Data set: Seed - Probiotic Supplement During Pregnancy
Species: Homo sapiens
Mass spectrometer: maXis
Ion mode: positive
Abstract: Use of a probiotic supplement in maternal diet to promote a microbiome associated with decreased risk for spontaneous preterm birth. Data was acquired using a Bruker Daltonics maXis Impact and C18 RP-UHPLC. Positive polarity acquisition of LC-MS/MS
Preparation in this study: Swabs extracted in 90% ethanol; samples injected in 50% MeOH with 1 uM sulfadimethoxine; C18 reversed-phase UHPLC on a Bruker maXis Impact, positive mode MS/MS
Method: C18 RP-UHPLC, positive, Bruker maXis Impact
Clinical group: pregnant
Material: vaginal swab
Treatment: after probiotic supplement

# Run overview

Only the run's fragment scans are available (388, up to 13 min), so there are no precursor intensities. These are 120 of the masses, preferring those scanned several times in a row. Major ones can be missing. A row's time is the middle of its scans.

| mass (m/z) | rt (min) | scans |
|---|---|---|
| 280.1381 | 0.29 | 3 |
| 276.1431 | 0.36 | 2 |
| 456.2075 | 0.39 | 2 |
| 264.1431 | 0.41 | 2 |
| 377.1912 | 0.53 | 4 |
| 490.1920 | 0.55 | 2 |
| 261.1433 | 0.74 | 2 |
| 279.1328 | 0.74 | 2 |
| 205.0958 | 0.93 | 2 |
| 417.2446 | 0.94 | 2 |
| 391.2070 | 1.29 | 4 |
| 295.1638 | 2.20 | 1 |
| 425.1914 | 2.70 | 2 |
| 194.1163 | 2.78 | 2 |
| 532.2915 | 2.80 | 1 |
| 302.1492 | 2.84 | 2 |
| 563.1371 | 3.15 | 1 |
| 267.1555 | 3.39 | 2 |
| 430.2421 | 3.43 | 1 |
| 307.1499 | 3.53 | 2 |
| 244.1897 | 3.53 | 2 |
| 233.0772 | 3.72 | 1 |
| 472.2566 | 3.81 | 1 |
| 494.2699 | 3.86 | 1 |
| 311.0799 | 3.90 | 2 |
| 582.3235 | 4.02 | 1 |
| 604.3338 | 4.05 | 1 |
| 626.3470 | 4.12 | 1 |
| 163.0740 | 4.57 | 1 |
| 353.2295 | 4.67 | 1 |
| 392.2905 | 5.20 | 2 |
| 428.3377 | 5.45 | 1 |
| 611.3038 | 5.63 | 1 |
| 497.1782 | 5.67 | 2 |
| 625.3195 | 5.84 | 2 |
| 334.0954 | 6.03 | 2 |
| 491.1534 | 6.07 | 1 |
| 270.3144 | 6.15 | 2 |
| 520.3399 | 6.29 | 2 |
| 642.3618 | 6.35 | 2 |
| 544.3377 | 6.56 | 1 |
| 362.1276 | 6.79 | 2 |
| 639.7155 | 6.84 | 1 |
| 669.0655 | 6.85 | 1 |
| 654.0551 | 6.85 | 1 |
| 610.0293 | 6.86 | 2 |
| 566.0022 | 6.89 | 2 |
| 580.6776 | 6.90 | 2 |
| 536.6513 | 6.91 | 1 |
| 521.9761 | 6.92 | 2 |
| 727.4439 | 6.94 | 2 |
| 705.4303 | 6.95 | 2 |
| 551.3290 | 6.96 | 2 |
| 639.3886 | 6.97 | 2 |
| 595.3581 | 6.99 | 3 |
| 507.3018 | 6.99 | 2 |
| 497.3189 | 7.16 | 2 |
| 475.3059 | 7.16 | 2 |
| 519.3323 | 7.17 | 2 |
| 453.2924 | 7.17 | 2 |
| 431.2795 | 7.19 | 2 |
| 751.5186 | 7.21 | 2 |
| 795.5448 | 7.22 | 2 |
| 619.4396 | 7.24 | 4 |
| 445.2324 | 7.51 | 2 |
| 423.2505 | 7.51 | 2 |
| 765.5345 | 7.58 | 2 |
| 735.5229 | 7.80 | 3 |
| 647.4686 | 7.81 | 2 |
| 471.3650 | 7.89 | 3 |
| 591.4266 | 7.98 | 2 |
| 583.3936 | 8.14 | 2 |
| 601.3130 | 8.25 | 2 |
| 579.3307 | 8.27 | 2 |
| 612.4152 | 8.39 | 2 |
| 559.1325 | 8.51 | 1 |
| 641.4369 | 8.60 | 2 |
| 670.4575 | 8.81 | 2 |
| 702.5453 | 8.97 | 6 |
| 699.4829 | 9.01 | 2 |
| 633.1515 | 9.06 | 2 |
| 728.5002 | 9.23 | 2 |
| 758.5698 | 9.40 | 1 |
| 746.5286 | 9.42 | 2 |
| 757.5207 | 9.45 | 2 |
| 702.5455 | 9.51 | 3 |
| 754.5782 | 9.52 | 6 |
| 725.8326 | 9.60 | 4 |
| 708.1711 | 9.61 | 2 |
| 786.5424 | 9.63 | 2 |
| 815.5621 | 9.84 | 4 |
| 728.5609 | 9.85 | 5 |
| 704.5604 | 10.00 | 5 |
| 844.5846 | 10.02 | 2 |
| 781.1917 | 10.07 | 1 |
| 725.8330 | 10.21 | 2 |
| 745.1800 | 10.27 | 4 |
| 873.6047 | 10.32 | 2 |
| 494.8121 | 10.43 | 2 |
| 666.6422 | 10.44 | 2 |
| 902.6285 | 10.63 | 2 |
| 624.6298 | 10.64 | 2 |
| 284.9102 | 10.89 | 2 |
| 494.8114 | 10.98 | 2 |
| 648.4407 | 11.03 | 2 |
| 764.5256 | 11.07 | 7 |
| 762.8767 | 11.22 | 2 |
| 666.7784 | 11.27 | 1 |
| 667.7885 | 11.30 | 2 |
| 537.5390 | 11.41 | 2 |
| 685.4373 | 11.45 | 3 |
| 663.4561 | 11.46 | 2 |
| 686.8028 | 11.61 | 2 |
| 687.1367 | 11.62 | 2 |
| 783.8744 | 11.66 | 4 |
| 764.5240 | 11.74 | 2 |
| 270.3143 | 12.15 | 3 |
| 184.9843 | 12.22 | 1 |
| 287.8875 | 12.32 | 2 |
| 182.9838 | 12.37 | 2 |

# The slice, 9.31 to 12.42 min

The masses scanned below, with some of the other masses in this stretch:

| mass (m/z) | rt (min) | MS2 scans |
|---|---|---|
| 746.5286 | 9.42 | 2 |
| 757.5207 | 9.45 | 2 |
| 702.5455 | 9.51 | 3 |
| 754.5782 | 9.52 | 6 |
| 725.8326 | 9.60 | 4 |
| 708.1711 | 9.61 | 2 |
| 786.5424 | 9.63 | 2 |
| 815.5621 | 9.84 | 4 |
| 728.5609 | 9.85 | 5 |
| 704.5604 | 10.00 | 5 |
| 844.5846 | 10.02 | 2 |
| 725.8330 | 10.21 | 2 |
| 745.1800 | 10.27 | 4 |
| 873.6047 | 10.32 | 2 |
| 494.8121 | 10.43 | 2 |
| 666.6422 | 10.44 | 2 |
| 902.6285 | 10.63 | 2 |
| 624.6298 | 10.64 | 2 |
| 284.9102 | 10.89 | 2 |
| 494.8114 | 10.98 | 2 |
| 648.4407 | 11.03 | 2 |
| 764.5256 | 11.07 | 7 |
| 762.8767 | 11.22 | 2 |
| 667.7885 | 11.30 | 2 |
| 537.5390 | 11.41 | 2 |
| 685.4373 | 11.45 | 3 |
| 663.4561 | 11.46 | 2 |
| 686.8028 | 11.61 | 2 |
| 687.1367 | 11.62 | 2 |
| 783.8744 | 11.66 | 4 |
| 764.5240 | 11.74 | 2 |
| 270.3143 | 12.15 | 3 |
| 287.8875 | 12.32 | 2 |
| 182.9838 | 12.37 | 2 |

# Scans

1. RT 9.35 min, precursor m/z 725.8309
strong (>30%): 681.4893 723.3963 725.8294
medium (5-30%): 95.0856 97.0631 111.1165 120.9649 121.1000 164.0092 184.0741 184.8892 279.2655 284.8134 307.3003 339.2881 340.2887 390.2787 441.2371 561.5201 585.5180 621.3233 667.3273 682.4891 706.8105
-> Fragments with one fitting formula: 111.1165 C8H15+, 95.0856 C7H11+.

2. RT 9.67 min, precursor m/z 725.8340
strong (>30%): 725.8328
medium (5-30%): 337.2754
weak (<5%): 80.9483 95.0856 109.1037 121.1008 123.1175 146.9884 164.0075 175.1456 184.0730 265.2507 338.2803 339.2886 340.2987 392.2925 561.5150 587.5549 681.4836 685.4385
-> Fragments with one fitting formula: 123.1175 C9H15+, 121.1008 C9H13+, 95.0856 C7H11+.

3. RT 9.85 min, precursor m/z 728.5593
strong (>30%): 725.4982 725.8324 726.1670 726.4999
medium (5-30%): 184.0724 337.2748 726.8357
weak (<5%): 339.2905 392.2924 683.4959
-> Best ion formula, uncertain: C41H79NO7P+. Some main peaks are unassigned, so the spectrum may be mixed.

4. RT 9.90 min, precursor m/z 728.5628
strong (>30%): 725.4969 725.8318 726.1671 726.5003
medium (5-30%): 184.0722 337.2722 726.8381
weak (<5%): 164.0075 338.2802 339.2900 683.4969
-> Best ion formula, uncertain: C41H79NO7P+. A better scan would help confirm this. Some main peaks are unassigned, so the spectrum may be mixed.

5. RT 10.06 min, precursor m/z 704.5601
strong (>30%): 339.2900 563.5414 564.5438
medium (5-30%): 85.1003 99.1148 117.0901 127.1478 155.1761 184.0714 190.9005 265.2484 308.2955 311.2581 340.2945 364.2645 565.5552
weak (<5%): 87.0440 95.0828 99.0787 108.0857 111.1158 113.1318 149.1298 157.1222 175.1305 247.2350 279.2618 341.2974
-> Composition C39H79NO7P+; not identified further.
Assigned peaks: 85.1003 = C6H13+; 99.1148 = C7H15+; 111.1158 = C8H15+; 117.0901 = C6H13O2+; 127.1478 = C9H19+; 155.1761 = C11H23+; 175.1305 = C9H19O3+; 184.0714 = C5H15NO4P+; 265.2484 = C18H33O+; 565.5552 = C37H73O3+

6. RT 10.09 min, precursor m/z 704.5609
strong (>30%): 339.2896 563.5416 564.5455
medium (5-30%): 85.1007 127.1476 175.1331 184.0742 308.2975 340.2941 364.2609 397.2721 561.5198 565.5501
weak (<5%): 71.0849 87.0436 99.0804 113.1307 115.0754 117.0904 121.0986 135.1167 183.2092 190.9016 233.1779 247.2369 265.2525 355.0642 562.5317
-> Composition C39H79NO7P+; not identified further.

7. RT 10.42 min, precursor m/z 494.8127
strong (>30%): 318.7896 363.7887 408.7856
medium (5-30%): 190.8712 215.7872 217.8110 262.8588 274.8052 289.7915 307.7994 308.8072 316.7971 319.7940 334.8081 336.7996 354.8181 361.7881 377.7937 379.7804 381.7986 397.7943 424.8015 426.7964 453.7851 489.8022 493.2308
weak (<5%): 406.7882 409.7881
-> Likely inorganic or metal-containing ion.

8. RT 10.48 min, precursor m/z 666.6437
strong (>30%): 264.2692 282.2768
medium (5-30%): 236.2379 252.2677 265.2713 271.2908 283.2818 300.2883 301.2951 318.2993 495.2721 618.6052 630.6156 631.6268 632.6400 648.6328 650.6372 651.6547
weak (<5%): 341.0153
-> Composition C42H84NO4+; not identified further.

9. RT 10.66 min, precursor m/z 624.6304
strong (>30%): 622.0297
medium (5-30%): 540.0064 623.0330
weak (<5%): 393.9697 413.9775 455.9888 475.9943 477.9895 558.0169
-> Best ion formula, uncertain: C40H82NO3+. Some main peaks are unassigned, so the spectrum may be mixed.

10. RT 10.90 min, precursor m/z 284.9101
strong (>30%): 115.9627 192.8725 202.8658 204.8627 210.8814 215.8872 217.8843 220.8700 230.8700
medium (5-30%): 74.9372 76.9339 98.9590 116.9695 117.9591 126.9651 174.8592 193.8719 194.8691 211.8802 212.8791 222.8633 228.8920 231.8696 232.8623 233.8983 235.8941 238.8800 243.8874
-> Likely inorganic or metal-containing ion.

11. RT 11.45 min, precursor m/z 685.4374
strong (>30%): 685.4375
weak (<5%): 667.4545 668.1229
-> Composition C42H63NaO4P+; not identified further. Another ion of the same compound would help confirm this.

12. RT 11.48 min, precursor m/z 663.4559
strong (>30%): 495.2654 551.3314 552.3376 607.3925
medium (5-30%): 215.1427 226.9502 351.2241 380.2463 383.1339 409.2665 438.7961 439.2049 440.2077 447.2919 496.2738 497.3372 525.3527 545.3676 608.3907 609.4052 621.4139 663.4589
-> Composition C42H64O4P+; not identified further. A better scan would help confirm this.

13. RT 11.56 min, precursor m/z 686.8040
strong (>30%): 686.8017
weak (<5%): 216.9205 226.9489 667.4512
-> Likely inorganic or metal-containing ion. A better scan would help confirm this.

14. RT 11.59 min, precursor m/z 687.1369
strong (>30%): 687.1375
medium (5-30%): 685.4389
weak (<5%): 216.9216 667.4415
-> Likely inorganic or metal-containing ion. A better scan would help confirm this.

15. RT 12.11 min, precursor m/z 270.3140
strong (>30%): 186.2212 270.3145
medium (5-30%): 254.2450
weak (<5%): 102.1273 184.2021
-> Best ion formula, uncertain: C18H40N+.
Assigned peaks: 102.1273 = C6H16N+; 184.2021 = C12H26N+ (C6H14 lost); 186.2212 = C12H28N+ (C6H12 lost); 270.3145 = precursor

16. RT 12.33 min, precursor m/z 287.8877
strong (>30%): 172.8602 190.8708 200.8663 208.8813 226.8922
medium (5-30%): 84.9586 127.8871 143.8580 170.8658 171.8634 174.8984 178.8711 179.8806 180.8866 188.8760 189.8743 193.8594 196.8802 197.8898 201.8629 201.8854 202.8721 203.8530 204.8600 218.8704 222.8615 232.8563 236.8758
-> Likely inorganic or metal-containing ion.

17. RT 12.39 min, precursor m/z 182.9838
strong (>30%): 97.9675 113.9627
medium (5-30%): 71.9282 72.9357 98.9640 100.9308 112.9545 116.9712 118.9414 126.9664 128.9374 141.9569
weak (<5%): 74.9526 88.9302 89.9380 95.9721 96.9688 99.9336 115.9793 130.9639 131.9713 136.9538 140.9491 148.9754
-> Likely inorganic or metal-containing ion.

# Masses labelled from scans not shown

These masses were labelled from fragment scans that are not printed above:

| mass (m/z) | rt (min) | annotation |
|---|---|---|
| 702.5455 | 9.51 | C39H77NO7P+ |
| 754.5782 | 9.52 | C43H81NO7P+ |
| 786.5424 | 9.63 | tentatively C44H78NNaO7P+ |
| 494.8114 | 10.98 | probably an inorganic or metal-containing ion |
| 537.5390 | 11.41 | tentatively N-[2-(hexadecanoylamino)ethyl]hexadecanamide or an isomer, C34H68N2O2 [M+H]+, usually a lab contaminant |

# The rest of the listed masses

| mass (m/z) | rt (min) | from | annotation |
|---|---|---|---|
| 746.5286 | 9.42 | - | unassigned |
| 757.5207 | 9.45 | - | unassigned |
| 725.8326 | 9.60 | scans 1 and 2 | unassigned |
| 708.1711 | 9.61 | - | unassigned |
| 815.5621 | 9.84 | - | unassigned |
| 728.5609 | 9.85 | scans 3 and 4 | tentatively C41H79NO7P+ (the spectrum may be mixed) |
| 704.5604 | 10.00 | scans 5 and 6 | C39H79NO7P+ |
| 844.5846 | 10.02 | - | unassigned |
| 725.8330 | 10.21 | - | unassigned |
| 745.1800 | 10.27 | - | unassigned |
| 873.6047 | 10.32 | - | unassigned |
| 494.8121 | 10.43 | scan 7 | probably an inorganic or metal-containing ion |
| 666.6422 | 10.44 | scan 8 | probably C42H84NO4+ |
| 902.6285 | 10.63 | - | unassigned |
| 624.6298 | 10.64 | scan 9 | tentatively C40H82NO3+ (the spectrum may be mixed) |
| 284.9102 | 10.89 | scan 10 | probably an inorganic or metal-containing ion |
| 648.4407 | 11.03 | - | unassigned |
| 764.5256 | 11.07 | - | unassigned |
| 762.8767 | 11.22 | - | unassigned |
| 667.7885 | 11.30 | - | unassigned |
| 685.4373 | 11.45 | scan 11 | probably C42H63NaO4P+ |
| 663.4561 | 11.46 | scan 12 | probably C42H64O4P+ |
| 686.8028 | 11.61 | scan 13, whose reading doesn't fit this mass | unassigned |
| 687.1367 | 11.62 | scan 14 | probably an inorganic or metal-containing ion |
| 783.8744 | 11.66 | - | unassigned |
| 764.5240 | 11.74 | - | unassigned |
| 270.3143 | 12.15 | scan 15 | tentatively C18H40N+ |
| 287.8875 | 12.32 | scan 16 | probably an inorganic or metal-containing ion |
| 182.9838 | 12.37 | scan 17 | probably an inorganic or metal-containing ion |